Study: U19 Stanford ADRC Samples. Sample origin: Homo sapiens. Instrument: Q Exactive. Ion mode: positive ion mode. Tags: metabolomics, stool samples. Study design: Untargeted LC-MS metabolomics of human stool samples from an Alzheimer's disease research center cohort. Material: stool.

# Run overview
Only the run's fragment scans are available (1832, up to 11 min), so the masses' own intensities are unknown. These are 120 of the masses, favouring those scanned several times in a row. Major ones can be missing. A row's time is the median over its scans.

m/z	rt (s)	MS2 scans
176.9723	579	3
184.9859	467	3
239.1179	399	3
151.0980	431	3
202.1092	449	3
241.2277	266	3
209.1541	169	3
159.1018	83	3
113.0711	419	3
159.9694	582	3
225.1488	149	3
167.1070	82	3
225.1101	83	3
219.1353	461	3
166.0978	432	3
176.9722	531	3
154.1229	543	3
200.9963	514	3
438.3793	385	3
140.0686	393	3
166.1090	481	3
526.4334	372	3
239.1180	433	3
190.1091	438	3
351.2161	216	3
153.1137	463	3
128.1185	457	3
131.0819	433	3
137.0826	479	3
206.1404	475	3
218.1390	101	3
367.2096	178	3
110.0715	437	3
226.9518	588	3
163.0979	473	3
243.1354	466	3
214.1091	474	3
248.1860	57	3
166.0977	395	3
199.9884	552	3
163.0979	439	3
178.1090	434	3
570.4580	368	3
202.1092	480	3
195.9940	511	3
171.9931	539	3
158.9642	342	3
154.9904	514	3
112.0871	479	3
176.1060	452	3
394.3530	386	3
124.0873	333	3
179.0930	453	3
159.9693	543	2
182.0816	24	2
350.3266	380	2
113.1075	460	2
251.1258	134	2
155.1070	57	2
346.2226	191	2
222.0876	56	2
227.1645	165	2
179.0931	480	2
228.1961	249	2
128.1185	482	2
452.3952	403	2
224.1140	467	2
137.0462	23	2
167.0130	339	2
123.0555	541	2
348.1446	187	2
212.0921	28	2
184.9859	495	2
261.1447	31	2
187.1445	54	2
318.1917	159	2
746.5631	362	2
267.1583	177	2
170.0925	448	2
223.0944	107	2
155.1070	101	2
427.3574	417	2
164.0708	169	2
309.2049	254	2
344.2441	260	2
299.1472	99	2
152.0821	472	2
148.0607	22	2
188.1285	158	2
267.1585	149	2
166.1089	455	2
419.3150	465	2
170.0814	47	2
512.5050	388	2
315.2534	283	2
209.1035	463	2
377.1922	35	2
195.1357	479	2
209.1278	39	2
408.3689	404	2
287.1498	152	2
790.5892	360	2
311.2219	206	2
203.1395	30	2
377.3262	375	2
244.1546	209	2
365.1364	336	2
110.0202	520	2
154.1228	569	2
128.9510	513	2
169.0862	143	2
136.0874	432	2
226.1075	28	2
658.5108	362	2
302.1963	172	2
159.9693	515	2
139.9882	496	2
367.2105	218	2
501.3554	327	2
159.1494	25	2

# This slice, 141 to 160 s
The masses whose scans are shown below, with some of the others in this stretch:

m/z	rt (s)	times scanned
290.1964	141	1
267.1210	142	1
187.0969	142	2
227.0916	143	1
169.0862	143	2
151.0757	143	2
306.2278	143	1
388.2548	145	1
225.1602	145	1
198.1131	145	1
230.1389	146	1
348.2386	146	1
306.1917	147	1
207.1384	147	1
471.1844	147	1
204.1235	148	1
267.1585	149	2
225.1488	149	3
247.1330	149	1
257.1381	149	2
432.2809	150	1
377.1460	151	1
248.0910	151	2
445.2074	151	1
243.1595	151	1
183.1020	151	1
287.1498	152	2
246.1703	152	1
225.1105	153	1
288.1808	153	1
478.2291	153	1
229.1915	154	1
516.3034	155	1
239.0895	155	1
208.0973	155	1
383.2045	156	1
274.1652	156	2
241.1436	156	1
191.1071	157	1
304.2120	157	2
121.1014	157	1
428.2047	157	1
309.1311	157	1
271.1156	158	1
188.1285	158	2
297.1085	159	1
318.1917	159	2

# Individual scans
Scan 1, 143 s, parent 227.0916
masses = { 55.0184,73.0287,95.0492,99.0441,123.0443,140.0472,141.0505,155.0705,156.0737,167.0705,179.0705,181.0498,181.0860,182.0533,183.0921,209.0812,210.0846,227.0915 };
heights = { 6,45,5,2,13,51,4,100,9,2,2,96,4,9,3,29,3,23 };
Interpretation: [M+H]+ of C11H14O5, probably COc1cc(C(=O)CCO)cc(OC)c1O. Class: Organooxygen compounds.
Fragment ions: 55.0184 C3H3O+ | 73.0287 C3H5O2+ | 95.0492 C6H7O+ | 123.0443 C7H7O2+ | 140.0472 C7H8O3+• | 155.0705 C8H11O3+ (loss of C3H4O2) | 181.0498 C9H9O4+ (loss of C2H6O) | 209.0812 C11H13O4+ (loss of H2O) | 227.0915 C11H15O5+ precursor
Structure candidates for C11H14O5 [M+H]+, most likely first: 73% COc1cc(C(=O)CCO)cc(OC)c1O | 27% other

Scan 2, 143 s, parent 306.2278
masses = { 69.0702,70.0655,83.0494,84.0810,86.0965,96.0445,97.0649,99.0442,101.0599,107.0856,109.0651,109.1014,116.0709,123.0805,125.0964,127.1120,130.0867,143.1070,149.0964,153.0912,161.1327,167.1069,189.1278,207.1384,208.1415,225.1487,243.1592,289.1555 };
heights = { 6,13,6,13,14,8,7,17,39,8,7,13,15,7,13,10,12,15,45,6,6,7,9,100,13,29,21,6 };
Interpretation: Likely formula C15H28O5 ([M+NH4]+, ion C15H32NO5+).
Fragment ions: 69.0702 C5H9+ | 83.0494 C5H7O+ | 97.0649 C6H9O+ | 99.0442 C5H7O2+ | 101.0599 C5H9O2+ | 107.0856 C8H11+ | 109.0651 C7H9O+ | 109.1014 C8H13+ | 123.0805 C8H11O+ | 125.0964 C8H13O+ | 127.1120 C8H15O+ | 143.1070 C8H15O2+ | 149.0964 C10H13O+ | 153.0912 C9H13O2+ | 161.1327 C12H17+ | 167.1069 C10H15O2+ | 189.1278 C13H17O+ | 207.1384 C13H19O2+ | 225.1487 C13H21O3+ | 243.1592 C13H23O4+

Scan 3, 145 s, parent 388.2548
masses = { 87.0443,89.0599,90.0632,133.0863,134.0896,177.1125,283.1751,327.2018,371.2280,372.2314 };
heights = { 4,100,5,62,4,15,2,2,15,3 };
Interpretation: [M+NH4]+ of C16H34O9, probably Octaethylene glycol, OCCOCCOCCOCCOCCOCCOCCOCCO. Class: Organooxygen compounds.
Fragment ions: 89.0599 C4H9O2+ | 133.0863 C6H13O3+ | 177.1125 C8H17O4+ | 371.2280 C16H35O9+ (loss of NH3)
Structure candidates for C16H34O9 [M+NH4]+, most likely first: 90% Octaethylene glycol, OCCOCCOCCOCCOCCOCCOCCOCCO | 10% other

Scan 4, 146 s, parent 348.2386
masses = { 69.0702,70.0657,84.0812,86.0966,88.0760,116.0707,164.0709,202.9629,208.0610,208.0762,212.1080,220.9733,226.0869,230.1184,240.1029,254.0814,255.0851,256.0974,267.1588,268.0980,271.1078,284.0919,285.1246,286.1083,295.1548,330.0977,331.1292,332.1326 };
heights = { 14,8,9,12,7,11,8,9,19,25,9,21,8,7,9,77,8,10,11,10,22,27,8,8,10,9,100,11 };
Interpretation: Best ion formula, uncertain: C17H34NO6+. This scan alone may not settle the call. Much of the strong signal is not assigned to this ion.

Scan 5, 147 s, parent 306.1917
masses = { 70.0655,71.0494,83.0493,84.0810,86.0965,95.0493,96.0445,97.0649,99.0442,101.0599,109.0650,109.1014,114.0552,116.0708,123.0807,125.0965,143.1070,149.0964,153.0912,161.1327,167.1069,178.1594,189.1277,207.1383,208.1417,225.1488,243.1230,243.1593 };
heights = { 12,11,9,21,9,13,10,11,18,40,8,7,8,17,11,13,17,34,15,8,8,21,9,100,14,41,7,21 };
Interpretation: Best ion formula, uncertain: C14H28NO6+.
Fragment ions: 71.0494 C4H7O+ | 83.0493 C5H7O+ | 95.0493 C6H7O+ | 97.0649 C6H9O+ | 99.0442 C5H7O2+ | 101.0599 C5H9O2+ | 109.0650 C7H9O+ | 109.1014 C8H13+ | 123.0807 C8H11O+ | 125.0965 C8H13O+ | 143.1070 C8H15O2+ | 149.0964 C10H13O+ | 153.0912 C9H13O2+ | 161.1327 C12H17+ | 167.1069 C10H15O2+ | 178.1594 C12H20N+ | 189.1277 C13H17O+ | 207.1383 C13H19O2+ | 225.1488 C13H21O3+ | 243.1230 C12H19O5+ | 243.1593 C13H23O4+ (loss of CH5NO2)

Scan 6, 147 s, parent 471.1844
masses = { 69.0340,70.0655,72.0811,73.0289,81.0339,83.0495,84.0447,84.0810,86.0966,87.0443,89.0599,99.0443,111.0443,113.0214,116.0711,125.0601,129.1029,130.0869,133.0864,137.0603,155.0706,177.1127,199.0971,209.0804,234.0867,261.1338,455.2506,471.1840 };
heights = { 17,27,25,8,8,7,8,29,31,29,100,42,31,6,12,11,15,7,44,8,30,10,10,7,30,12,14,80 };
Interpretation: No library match. Formula candidates: C18H27N6O9+ 0.11. Small ions: 155.0706 C8H11O3+, 137.0603 C8H9O2+, 133.0864 C6H13O3+, 130.0869 C6H12NO2+, 129.1029 C6H13N2O+, 125.0601 C7H9O2+, 116.0711 C5H10NO2+, 111.0443 C6H7O2+, 99.0443 C5H7O2+, 89.0599 C4H9O2+, 87.0443 C4H7O2+, 86.0966 C5H12N+, 84.0810 C5H10N+, 84.0447 C4H6NO+, 83.0495 C5H7O+, 81.0339 C5H5O+, 73.0289 C3H5O2+, 72.0811 C4H10N+, 70.0655 C4H8N+, 69.0340 C4H5O+.

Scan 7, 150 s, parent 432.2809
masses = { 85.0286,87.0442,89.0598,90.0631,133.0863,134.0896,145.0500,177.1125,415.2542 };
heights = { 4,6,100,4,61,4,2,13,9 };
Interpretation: [M+NH4]+ of C18H38O10, probably Nonaethylene glycol, OCCOCCOCCOCCOCCOCCOCCOCCOCCO. Class: Organooxygen compounds.
Fragment ions: 87.0442 C4H7O2+ | 89.0598 C4H9O2+ | 133.0863 C6H13O3+ | 177.1125 C8H17O4+ | 415.2542 C18H39O10+ (loss of NH3)
Structure candidates for C18H38O10 [M+NH4]+, most likely first: 88% Nonaethylene glycol, OCCOCCOCCOCCOCCOCCOCCOCCOCCO | 12% other

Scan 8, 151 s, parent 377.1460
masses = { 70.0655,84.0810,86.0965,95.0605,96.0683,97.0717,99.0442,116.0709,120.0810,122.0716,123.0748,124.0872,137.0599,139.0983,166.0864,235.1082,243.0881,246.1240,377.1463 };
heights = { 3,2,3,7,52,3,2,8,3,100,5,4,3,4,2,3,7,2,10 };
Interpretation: [M+H]+ of C17H20N4O6; best candidate, uncertain: Riboflavin, Cc1cc2nc3c(=O)[nH]c(=O)nc-3n(CC(O)C(O)C(O)CO)c2cc1C. Class: Pteridines and derivatives. This scan alone may not settle the call.
Fragment ions: 95.0605 C5H7N2+ | 116.0709 C5H10NO2+ | 122.0716 C6H8N3+ | 243.0881 C12H11N4O2+ | 377.1463 C17H21N4O6+ precursor
Structure candidates for C17H20N4O6 [M+H]+, most likely first: 56% Riboflavin, Cc1cc2nc3c(=O)[nH]c(=O)nc-3n(CC(O)C(O)C(O)CO)c2cc1C | 9% Cc1cc2nc3[nH]c(=O)n(CC(O)C(O)C(O)CO)c(=O)c3nc2cc1C | 7% Cc1cccc2c1nc1c(=O)n(C)c(=O)nc-1n2CC(O)C(O)C(O)CO | 7% Cc1cc2nc(-c3nnco3)c(=O)n(CC(O)C(O)C(O)CO)c2cc1C | 21% other

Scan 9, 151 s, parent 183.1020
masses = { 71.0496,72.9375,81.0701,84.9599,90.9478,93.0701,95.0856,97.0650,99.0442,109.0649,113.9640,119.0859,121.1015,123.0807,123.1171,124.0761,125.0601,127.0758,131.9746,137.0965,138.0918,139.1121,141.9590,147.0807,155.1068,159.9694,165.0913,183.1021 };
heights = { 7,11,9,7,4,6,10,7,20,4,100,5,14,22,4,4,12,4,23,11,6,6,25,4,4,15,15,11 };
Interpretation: Likely formula C10H14O3 ([M+H]+, ion C10H15O3+). Much of the strong signal is not assigned to this ion.

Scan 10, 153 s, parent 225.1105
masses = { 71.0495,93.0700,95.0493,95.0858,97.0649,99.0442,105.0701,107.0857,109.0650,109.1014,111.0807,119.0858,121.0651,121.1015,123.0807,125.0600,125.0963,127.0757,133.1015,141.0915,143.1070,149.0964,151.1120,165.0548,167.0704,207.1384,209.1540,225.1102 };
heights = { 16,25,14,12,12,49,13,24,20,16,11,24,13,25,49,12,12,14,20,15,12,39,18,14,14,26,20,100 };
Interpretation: Best ion formula, uncertain: C10H18NaO4+. The call may need more than this one scan.
Fragment ions: 71.0495 C4H7O+ | 93.0700 C7H9+ | 95.0493 C6H7O+ | 95.0858 C7H11+ | 97.0649 C6H9O+ | 99.0442 C5H7O2+ | 105.0701 C8H9+ | 107.0857 C8H11+ | 109.0650 C7H9O+ | 109.1014 C8H13+ | 111.0807 C7H11O+ | 119.0858 C9H11+ | 121.0651 C8H9O+ | 121.1015 C9H13+ | 123.0807 C8H11O+ | 125.0600 C7H9O2+ | 125.0963 C8H13O+ | 127.0757 C7H11O2+ (loss of C3H7NaO2) | 133.1015 C10H13+ | 141.0915 C8H13O2+ (loss of C2H5NaO2) | 143.1070 C8H15O2+ (loss of C2H3NaO2) | 149.0964 C10H13O+ | 151.1120 C10H15O+ | 225.1102 C10H18NaO4+ precursor

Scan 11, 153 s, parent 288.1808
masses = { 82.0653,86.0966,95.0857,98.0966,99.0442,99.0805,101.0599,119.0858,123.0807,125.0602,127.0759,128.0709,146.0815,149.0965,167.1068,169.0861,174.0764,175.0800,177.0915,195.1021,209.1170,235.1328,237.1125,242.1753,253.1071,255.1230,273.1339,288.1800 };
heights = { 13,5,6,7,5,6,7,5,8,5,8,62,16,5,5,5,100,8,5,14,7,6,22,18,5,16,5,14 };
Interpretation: Likely formula C14H25NO5 ([M+H]+, ion C14H26NO5+). Class: Carboxylic acids and derivatives.
Fragment ions: 82.0653 C5H8N+ | 86.0966 C5H12N+ | 95.0857 C7H11+ | 98.0966 C6H12N+ | 99.0442 C5H7O2+ | 99.0805 C6H11O+ | 101.0599 C5H9O2+ | 119.0858 C9H11+ | 123.0807 C8H11O+ | 125.0602 C7H9O2+ | 127.0759 C7H11O2+ | 128.0709 C6H10NO2+ | 146.0815 C6H12NO3+ | 149.0965 C10H13O+ | 167.1068 C10H15O2+ | 169.0861 C9H13O3+ | 174.0764 C7H12NO4+ | 177.0915 C11H13O2+ | 195.1021 C11H15O3+ | 209.1170 C12H17O3+ | 235.1328 C14H19O3+ (loss of 2 H2O + NH3) | 242.1753 C13H24NO3+ (loss of CH2O2) | 288.1800 C14H26NO5+ precursor

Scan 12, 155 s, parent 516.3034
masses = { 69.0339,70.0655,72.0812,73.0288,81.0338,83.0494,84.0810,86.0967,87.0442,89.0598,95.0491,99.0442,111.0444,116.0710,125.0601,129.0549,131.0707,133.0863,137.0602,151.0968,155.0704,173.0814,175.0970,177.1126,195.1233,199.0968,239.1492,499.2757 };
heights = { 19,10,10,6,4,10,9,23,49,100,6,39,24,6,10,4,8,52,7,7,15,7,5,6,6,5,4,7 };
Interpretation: Best ion formula, uncertain: C22H46NO12+.
Fragment ions: 69.0339 C4H5O+ | 73.0288 C3H5O2+ | 83.0494 C5H7O+ | 87.0442 C4H7O2+ | 89.0598 C4H9O2+ | 95.0491 C6H7O+ | 99.0442 C5H7O2+ | 111.0444 C6H7O2+ | 125.0601 C7H9O2+ | 131.0707 C6H11O3+ | 133.0863 C6H13O3+ | 137.0602 C8H9O2+ | 151.0968 C6H15O4+ | 155.0704 C8H11O3+ | 173.0814 C8H13O4+ | 175.0970 C8H15O4+ | 177.1126 C8H17O4+ | 195.1233 C8H19O5+ | 199.0968 C10H15O4+ | 499.2757 C22H43O12+ (loss of NH3)

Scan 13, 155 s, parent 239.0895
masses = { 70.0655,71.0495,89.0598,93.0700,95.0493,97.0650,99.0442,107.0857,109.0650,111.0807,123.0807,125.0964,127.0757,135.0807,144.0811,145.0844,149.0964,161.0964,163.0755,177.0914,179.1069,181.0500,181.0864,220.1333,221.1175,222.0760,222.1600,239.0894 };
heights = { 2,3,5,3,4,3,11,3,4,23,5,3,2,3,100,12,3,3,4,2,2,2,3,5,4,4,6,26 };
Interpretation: Composition C10H16NaO5+; not identified further. This ion alone may not settle the call. Much of the strong signal is not assigned to this ion.

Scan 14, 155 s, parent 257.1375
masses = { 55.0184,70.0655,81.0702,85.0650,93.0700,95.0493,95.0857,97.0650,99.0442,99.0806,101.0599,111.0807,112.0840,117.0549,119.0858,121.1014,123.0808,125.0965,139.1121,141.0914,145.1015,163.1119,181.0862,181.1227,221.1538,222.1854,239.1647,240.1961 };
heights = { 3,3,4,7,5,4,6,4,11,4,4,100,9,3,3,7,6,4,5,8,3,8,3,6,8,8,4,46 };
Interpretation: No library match. Formula: undetermined. Precursor loses C6H10O4 to 111.0807. Small ions: 163.1119 C11H15O+, 141.0914 C8H13O2+, 139.1121 C9H15O+, 123.0808 C8H11O+, 121.1014 C9H13+, 111.0807 C7H11O+, 99.0442 C5H7O2+, 95.0857 C7H11+, 93.0700 C7H9+, 85.0650 C5H9O+.

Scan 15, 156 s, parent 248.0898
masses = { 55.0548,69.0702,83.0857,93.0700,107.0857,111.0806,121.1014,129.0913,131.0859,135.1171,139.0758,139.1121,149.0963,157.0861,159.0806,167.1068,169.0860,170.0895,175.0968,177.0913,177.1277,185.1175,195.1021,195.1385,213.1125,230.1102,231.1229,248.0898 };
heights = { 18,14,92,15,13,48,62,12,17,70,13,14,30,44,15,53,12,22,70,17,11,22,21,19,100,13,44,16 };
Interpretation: Best ion formula, uncertain: C11H15NNaO4+. This ion alone may not settle the call.
Fragment ions: 55.0548 C4H7+ | 69.0702 C5H9+ | 83.0857 C6H11+ | 93.0700 C7H9+ | 107.0857 C8H11+ | 111.0806 C7H11O+ | 121.1014 C9H13+ | 129.0913 C7H13O2+ | 131.0859 C10H11+ | 135.1171 C10H15+ | 139.0758 C8H11O2+ | 139.1121 C9H15O+ | 149.0963 C10H13O+ (loss of CH2NNaO3) | 157.0861 C8H13O3+ (loss of C3H2NNaO) | 159.0806 C11H11O+ | 167.1068 C10H15O2+ (loss of CNNaO2) | 169.0860 C9H13O3+ (loss of C2H2NNaO) | 177.0913 C11H13O2+ (loss of H2NNaO2) | 195.1021 C11H15O3+ (loss of NNaO) | 248.0898 C11H15NNaO4+ precursor

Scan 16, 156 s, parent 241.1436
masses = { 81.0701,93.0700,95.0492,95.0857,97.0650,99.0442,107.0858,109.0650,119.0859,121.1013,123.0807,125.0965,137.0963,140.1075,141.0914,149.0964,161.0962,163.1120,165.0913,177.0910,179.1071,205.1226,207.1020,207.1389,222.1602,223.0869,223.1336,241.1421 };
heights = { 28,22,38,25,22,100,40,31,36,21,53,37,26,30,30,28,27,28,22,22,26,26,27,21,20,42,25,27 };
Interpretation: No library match. Formula: undetermined. Precursor loses H2O to 223.1336, 2 H2O to 205.1226, C6H10O4 to 95.0857. Small ions: 163.1120 C11H15O+, 149.0964 C10H13O+, 141.0914 C8H13O2+, 137.0963 C9H13O+, 125.0965 C8H13O+, 123.0807 C8H11O+, 121.1013 C9H13+, 119.0859 C9H11+, 109.0650 C7H9O+, 107.0858 C8H11+, 99.0442 C5H7O2+, 97.0650 C6H9O+, 95.0857 C7H11+, 95.0492 C6H7O+, 93.0700 C7H9+, 81.0701 C6H9+.

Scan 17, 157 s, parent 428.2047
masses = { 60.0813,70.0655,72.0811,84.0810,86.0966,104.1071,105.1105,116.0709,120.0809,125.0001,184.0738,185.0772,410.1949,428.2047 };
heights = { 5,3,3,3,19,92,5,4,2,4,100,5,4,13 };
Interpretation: Probably LPC 9:1;O2, C17H34NO9P, as [M+H]+.
Fragment ions: 60.0813 C3H10N+ | 86.0966 C5H12N+ | 104.1071 C5H14NO+ | 125.0001 C2H6O4P+ | 184.0738 C5H15NO4P+ | 428.2047 C17H35NO9P+ precursor

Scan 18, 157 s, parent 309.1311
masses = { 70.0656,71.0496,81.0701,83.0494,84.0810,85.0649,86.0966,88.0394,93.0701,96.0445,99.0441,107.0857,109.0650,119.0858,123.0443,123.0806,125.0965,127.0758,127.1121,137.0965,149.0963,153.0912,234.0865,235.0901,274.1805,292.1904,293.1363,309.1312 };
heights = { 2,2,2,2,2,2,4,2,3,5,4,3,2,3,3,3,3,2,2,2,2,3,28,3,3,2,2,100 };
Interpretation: Best formula C12H16N6O4 as [M+H]+; not identified further.
Fragment ions: 70.0656 C4H8N+ | 71.0496 C4H7O+ | 81.0701 C6H9+ | 83.0494 C5H7O+ | 84.0810 C5H10N+ | 85.0649 C5H9O+ | 86.0966 C5H12N+ | 88.0394 C3H6NO2+ | 93.0701 C7H9+ | 96.0445 C5H6NO+ | 99.0441 C5H7O2+ | 107.0857 C8H11+ | 109.0650 C7H9O+ | 123.0443 C7H7O2+ | 123.0806 C8H11O+ | 125.0965 C8H13O+ | 127.0758 C7H11O2+ | 127.1121 C8H15O+ | 234.0865 C9H10N6O2+• | 309.1312 C12H17N6O4+ precursor

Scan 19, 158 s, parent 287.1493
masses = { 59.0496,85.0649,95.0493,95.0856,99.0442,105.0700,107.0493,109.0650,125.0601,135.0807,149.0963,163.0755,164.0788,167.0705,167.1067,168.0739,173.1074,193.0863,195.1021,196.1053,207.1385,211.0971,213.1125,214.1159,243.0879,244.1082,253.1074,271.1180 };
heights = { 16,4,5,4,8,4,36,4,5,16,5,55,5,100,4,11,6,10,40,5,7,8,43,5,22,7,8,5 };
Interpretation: Likely formula C14H22O6 ([M+H]+, ion C14H23O6+).
Fragment ions: 59.0496 C3H7O+ | 85.0649 C5H9O+ | 95.0493 C6H7O+ | 95.0856 C7H11+ | 99.0442 C5H7O2+ | 105.0700 C8H9+ | 107.0493 C7H7O+ | 109.0650 C7H9O+ | 125.0601 C7H9O2+ | 135.0807 C9H11O+ | 149.0963 C10H13O+ | 167.0705 C9H11O3+ | 167.1067 C10H15O2+ | 193.0863 C11H13O3+ | 195.1021 C11H15O3+ (loss of C3H8O3) | 207.1385 C13H19O2+ (loss of CH4O4) | 211.0971 C11H15O4+ (loss of C3H8O2) | 213.1125 C11H17O4+ (loss of C3H6O2) | 253.1074 C13H17O5+ | 271.1180 C13H19O6+ (loss of CH4)
Structure candidates for C14H22O6 [M+H]+, most likely first: 13% COc1cc(CCCO)cc(OC)c1OC(CO)CO | 87% other

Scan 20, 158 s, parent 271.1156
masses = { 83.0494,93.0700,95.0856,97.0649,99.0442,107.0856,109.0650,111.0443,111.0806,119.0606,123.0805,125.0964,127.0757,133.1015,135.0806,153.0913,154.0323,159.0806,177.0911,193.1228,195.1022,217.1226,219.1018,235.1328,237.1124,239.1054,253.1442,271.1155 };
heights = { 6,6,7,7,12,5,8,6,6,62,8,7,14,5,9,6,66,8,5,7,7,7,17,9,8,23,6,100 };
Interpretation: Composition C11H20NaO6+; not identified further. This ion alone may not settle the call. Much of the strong signal is not assigned to this ion.

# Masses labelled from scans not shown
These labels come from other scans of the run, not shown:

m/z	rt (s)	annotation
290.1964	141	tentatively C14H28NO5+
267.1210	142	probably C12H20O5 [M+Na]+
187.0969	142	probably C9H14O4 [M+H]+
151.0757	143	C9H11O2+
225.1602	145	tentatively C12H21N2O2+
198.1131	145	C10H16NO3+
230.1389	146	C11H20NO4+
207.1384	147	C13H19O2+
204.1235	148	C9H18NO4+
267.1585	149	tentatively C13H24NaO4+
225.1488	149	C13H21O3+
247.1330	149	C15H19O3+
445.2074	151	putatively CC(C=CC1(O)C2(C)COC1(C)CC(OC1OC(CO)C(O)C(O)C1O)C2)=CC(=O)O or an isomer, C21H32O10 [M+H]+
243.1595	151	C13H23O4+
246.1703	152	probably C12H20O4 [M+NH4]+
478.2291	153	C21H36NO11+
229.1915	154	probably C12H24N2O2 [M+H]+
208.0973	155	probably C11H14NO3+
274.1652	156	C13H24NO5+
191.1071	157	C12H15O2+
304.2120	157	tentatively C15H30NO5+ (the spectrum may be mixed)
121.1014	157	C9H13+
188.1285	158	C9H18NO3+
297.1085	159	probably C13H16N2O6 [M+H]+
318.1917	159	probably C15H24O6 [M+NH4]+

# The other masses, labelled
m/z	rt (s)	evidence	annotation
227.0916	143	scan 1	likely COc1cc(C(=O)CCO)cc(OC)c1O, C11H14O5 [M+H]+
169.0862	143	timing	probably [M+H-H2O]+ of the molecule that gives 187.0969 (C9H14O4)
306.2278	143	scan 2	probably C15H28O5 [M+NH4]+
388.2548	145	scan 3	likely Octaethylene glycol, C16H34O9 [M+NH4]+, usually a lab contaminant
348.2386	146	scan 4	tentatively C17H34NO6+ (the spectrum may be mixed)
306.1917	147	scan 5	tentatively C14H28NO6+
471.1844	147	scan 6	unknown
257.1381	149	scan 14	unknown
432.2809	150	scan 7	likely Nonaethylene glycol, C18H38O10 [M+NH4]+, usually a lab contaminant
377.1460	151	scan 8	tentatively Riboflavin, C17H20N4O6 [M+H]+
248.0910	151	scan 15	tentatively C11H15NNaO4+
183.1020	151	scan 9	probably C10H14O3 [M+H]+ (the spectrum may be mixed)
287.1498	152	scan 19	probably C14H22O6 [M+H]+
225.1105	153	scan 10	tentatively C10H18NaO4+
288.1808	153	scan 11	probably C14H25NO5 [M+H]+
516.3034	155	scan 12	tentatively C22H46NO12+
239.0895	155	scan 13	probably C10H16NaO5+ (the spectrum may be mixed)
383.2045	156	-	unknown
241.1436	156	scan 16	unknown
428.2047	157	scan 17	likely LPC 9:1;O2, C17H34NO9P [M+H]+
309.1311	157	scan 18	probably C12H16N6O4 [M+H]+
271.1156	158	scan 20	probably C11H20NaO6+ (the spectrum may be mixed)

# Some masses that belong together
- At 142 s, 2 masses probably come from one molecule, C9H14O4: 187.0969 [M+H]+ and 169.0862 [M+H-H2O]+.